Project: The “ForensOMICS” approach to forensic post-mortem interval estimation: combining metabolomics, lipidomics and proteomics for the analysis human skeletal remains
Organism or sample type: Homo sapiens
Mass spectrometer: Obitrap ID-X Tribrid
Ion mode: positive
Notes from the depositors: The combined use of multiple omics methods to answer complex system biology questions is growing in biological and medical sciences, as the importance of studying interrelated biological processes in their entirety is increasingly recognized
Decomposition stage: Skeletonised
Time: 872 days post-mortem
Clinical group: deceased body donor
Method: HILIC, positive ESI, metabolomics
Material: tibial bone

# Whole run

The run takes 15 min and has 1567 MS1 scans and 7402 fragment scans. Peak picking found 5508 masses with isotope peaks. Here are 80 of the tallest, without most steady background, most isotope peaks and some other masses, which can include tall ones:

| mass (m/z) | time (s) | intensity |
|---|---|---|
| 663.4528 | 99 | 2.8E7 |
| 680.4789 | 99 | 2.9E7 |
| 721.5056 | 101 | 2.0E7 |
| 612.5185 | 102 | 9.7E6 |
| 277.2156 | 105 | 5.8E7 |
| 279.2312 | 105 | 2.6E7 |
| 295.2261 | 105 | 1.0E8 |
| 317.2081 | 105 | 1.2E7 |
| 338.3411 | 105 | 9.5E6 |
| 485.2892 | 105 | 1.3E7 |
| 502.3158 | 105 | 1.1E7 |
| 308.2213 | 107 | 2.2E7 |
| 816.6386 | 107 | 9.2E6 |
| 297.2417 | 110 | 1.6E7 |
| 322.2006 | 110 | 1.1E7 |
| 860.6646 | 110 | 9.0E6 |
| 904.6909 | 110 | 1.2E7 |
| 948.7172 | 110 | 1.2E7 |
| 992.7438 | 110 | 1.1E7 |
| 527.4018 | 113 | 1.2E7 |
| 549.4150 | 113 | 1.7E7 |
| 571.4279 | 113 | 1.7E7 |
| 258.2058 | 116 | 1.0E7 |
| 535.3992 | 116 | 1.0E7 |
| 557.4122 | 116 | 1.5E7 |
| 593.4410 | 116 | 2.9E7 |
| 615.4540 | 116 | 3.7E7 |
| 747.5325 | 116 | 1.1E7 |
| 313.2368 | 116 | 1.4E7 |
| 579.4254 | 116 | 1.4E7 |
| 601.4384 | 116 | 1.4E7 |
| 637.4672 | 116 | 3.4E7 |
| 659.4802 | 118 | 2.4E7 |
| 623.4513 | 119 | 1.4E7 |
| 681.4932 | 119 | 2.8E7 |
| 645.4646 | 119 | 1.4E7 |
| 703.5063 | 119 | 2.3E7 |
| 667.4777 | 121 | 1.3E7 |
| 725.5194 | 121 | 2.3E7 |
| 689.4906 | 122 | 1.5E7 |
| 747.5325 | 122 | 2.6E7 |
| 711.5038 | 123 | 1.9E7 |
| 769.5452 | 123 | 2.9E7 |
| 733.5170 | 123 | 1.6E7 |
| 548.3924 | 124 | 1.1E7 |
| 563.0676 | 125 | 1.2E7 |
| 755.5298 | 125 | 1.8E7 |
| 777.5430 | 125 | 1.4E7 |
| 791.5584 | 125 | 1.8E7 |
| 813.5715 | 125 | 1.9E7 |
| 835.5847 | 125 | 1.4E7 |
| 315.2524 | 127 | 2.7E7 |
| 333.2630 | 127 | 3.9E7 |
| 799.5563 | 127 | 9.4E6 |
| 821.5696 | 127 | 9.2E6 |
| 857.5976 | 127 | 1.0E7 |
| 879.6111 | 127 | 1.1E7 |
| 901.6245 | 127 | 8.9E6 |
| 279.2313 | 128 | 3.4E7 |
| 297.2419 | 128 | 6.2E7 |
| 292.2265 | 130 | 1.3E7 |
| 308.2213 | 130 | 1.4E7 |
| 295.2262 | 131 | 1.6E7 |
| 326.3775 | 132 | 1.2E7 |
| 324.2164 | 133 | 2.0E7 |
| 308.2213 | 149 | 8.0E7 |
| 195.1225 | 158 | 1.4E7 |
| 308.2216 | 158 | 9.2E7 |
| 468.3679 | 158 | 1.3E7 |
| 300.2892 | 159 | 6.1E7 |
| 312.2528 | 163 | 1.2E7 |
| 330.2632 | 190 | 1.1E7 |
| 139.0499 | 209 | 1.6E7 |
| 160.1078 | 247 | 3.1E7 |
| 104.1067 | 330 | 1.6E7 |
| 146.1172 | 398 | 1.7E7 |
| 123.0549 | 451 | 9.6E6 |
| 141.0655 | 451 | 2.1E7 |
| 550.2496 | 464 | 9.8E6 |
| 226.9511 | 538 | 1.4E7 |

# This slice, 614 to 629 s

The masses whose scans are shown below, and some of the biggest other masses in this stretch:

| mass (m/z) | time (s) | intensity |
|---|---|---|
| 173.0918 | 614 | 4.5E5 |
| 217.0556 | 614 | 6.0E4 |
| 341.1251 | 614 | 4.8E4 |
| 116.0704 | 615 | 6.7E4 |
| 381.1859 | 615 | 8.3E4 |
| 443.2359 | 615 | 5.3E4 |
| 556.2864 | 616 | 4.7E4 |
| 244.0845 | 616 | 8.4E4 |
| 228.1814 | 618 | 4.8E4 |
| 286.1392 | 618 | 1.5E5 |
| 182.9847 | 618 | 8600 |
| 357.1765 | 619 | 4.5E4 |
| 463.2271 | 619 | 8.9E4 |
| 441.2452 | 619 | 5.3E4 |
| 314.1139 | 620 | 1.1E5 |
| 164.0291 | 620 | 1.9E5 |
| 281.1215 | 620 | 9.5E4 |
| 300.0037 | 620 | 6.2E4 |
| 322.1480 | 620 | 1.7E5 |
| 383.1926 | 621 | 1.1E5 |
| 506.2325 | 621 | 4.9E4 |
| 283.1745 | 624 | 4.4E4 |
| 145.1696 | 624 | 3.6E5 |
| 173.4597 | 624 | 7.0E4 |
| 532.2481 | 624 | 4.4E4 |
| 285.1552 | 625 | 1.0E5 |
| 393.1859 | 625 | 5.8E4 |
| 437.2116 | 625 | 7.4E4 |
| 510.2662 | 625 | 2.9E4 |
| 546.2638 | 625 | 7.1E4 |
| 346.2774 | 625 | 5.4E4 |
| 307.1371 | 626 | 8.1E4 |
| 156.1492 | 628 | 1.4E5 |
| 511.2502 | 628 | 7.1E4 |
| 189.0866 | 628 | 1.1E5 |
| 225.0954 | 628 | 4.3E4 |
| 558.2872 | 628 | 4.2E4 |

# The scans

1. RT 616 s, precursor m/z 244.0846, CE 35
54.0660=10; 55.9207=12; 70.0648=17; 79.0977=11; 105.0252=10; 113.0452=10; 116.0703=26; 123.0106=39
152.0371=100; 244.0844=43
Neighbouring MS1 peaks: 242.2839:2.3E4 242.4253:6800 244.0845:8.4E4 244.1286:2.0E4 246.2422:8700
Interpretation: C7H18NO6S+; most likely C7H17NO6S as [M+H]+. No structure assigned. Confidence 0.96. Likely class: Organic sulfonic acids and derivatives.
Structure candidates for C7H17NO6S [M+H]+, most likely first:
- 0.32 N-[tris(hydroxymethyl)methyl]-3-aminopropanesulfonic acid, O=S(=O)(O)CCCNC(CO)(CO)CO
- 0.07 O=S(=O)(O)CCCNCC(O)C(O)CO (in silico)
- 0.61 not listed
Peak formulas, by exact mass:
- 244.0844: C7H18NO6S+ (precursor)
- 152.0371: C4H10NO3S+ loss of C3H8O3
- 123.0106: C3H7O3S+
- 116.0703: C5H10NO2+
- 70.0648: C4H8N+

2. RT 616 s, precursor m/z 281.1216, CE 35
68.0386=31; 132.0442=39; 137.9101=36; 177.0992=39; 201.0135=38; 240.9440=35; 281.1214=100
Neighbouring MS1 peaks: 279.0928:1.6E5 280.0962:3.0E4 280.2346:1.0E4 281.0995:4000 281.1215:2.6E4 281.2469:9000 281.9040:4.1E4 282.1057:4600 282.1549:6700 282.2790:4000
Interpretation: Best ion formula, uncertain: C10H18N4NaO4+. This scan alone may not settle the call.

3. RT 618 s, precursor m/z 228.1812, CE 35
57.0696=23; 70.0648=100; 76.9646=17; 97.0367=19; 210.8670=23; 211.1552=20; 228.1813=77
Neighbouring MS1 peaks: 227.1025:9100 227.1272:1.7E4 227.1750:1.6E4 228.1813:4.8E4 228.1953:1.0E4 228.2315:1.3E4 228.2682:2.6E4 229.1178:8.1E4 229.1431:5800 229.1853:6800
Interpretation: C10H22N5O+; most likely C10H21N5O as [M+H]+. No structure assigned. Confidence 0.91. Likely class: Carboxylic acids and derivatives. This scan alone may not settle the call. The spectrum may be mixed.
Structure candidates for C10H21N5O [M+H]+, most likely first:
- 0.14 N=C(N)NCCCCNC(=O)C1CCCN1 (in silico)
- 0.86 not listed
Peak formulas, by exact mass:
- 228.1813: C10H22N5O+ (precursor)
- 211.1552: C10H19N4O+ loss of NH3
- 70.0648: C4H8N+
- 57.0696: C4H9+

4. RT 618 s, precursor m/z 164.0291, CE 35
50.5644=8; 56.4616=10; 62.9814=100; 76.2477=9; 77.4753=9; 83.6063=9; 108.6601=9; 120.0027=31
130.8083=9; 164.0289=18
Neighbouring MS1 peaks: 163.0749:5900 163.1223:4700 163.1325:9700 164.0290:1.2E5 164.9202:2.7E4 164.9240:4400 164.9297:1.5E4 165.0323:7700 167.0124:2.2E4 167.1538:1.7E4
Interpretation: Reads as inorganic or metal-containing ion. This scan alone may not settle the call. Confidence 0.78.

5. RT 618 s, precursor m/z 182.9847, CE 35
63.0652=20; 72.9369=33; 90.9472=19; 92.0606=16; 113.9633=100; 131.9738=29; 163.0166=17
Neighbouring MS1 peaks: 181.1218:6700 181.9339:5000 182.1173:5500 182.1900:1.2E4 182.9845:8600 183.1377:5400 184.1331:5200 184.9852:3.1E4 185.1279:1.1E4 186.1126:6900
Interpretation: Reads as inorganic or metal-containing ion. Confidence 0.80.

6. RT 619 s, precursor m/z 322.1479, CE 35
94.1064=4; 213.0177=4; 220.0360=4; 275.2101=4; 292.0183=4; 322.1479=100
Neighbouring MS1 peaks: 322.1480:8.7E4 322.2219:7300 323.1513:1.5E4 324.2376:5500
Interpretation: Best ion formula, uncertain: C12H21N5NaO4+. This scan alone may not settle the call.

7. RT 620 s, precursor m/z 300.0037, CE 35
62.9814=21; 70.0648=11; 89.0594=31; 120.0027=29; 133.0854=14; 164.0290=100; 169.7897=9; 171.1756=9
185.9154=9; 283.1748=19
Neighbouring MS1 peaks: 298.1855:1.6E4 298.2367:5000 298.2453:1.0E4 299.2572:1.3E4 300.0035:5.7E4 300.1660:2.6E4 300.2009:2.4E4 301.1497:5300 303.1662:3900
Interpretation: No annotation.

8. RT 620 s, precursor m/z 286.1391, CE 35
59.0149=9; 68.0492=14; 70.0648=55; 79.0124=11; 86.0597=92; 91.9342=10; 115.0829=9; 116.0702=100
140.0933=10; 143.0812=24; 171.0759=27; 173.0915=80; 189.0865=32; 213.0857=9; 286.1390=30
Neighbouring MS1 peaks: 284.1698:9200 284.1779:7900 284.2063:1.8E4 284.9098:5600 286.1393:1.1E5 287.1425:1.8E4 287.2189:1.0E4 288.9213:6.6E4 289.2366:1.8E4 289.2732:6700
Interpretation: Ion formula C12H20N3O5+; adduct and structure open. Confidence 1.00. Likely class: Carboxylic acids and derivatives.
Peak formulas, by exact mass:
- 286.1390: C12H20N3O5+ (precursor)
- 213.0857: C9H13N2O4+ loss of C3H7NO
- 189.0865: C7H13N2O4+ loss of C5H7NO
- 173.0915: C7H13N2O3+
- 171.0759: C7H11N2O3+
- 143.0812: C6H11N2O2+
- 116.0702: C5H10NO2+
- 86.0597: C4H8NO+
- 70.0648: C4H8N+
- 68.0492: C4H6N+

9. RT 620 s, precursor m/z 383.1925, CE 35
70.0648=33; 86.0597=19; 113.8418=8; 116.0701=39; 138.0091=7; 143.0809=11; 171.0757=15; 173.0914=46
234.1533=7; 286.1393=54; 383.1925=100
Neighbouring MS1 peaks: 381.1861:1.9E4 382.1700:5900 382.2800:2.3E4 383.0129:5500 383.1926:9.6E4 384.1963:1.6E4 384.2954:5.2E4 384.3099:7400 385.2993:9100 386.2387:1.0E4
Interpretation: C17H27N4O6+; most likely C17H26N4O6 as [M+H]+. No structure assigned. Confidence 0.96.
Structure candidates for C17H26N4O6 [M+H]+, most likely first:
- 0.20 O=C(O)C1CCCN1C(=O)CNC(=O)C1CC(O)CN1C(=O)C1CCCN1 (in silico)
- 0.80 not listed
Peak formulas, by exact mass:
- 383.1925: C17H27N4O6+ (precursor)
- 286.1393: C12H20N3O5+ loss of C5H7NO
- 173.0914: C7H13N2O3+
- 171.0757: C7H11N2O3+
- 143.0809: C6H11N2O2+
- 116.0701: C5H10NO2+
- 86.0597: C4H8NO+
- 70.0648: C4H8N+

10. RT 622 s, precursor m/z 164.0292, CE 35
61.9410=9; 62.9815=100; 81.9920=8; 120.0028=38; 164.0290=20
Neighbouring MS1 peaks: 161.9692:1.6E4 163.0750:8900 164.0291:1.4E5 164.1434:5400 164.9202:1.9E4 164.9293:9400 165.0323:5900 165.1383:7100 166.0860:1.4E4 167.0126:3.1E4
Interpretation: Reads as inorganic or metal-containing ion. This scan alone may not settle the call. Confidence 0.78.

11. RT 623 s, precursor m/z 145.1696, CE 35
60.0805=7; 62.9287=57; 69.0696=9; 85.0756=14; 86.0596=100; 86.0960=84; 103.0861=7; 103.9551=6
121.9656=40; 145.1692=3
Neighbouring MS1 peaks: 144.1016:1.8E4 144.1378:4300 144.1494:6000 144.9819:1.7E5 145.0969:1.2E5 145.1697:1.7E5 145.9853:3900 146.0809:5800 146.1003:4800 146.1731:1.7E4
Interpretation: Best ion formula, uncertain: C8H21N2+. Some main peaks are unassigned, so the spectrum may be mixed. The spectrum may be mixed.

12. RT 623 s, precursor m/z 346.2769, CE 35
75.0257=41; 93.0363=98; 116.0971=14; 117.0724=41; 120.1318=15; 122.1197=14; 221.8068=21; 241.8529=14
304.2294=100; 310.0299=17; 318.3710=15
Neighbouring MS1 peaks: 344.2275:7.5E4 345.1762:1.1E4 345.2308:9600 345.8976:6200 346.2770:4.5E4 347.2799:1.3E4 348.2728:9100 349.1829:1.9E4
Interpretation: Losses from the precursor: C3H6 to 304.2294. Candidate ion formulas, none certain: C19H40NO2S+ 0.18.

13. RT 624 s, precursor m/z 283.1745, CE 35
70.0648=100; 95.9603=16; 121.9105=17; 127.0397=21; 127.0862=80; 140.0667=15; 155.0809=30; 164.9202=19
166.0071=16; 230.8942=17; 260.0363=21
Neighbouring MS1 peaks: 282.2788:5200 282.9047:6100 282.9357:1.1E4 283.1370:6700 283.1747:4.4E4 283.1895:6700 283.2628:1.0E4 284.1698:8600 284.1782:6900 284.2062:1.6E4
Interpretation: Unassigned. The spectrum may be mixed.

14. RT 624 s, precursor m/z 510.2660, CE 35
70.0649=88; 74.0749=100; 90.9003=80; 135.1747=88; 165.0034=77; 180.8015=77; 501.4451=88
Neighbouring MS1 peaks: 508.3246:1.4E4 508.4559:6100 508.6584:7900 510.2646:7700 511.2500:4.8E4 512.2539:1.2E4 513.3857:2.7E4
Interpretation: Best ion formula, uncertain: C22H36N7O7+. This scan alone may not settle the call. Some main peaks are unassigned, so the spectrum may be mixed.

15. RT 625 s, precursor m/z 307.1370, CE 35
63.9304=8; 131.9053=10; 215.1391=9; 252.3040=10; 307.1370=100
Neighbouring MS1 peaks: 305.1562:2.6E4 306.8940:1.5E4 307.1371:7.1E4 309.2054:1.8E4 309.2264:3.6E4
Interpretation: Ion formula C12H20N4NaO4+; adduct and structure open. Another ion of the same compound would help confirm this.

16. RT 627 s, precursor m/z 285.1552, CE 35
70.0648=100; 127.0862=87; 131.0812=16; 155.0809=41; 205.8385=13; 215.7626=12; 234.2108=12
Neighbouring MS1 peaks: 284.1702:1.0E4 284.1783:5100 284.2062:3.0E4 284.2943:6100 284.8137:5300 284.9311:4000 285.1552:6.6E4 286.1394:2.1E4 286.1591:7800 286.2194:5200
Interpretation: C12H21N4O4+; most likely C12H20N4O4 as [M+H]+. No structure assigned. Confidence 0.99. Likely class: Carboxylic acids and derivatives.
Structure candidates for C12H20N4O4 [M+H]+, most likely first:
- 0.14 NCC(=O)N1CCCC1C(=O)N1CC(O)CC1C(N)=O (in silico)
- 0.86 not listed
Peak formulas, by exact mass:
- 155.0809: C7H11N2O2+
- 131.0812: C5H11N2O2+
- 127.0862: C6H11N2O+
- 70.0648: C4H8N+

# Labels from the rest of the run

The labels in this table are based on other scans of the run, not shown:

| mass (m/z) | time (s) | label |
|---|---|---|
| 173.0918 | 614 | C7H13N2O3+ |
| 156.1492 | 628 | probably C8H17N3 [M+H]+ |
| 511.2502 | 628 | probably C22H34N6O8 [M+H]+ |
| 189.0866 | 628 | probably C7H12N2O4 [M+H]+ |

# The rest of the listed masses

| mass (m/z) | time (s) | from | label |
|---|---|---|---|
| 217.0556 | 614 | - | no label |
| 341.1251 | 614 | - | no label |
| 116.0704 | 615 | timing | probably an in-source fragment of the molecule that gives 244.0845 (C7H17NO6S) |
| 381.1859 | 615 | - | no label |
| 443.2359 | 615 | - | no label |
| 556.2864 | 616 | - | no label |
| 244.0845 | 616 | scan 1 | probably C7H17NO6S [M+H]+ |
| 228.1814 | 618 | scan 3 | probably C10H21N5O [M+H]+ (the spectrum may be mixed) |
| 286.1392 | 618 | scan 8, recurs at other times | C12H20N3O5+ (perhaps background, or a peak's tail) |
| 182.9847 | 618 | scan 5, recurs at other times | probably an inorganic or metal-containing ion (perhaps background, or a peak's tail) |
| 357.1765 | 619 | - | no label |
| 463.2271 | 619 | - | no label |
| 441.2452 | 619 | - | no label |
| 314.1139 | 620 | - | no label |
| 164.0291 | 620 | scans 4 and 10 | probably an inorganic or metal-containing ion |
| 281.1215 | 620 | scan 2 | tentatively C10H18N4NaO4+ |
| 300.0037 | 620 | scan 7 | no label |
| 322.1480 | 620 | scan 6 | tentatively C12H21N5NaO4+ |
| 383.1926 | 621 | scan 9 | probably C17H26N4O6 [M+H]+ |
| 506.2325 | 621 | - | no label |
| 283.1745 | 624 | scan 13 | no label |
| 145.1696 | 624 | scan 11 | tentatively C8H21N2+ (the spectrum may be mixed) |
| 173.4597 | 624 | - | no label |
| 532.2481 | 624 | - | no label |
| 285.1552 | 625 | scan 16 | probably C12H20N4O4 [M+H]+ |
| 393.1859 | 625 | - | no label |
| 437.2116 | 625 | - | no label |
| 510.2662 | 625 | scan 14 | tentatively C22H36N7O7+ (the spectrum may be mixed) |
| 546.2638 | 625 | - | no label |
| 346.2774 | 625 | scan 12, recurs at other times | no label (perhaps background, or a peak's tail) |
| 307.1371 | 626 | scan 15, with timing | probably [M+Na]+ of the molecule that gives 285.1552 (C12H20N4O4) |
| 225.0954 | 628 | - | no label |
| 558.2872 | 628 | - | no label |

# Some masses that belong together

- At 616 s, 2 masses probably come from one molecule, C7H17NO6S: 244.0845 [M+H]+ and 116.0704 fragment.
- At 625 s, 2 masses probably come from one molecule, C12H20N4O4: 285.1552 [M+H]+ and 307.1371 [M+Na]+.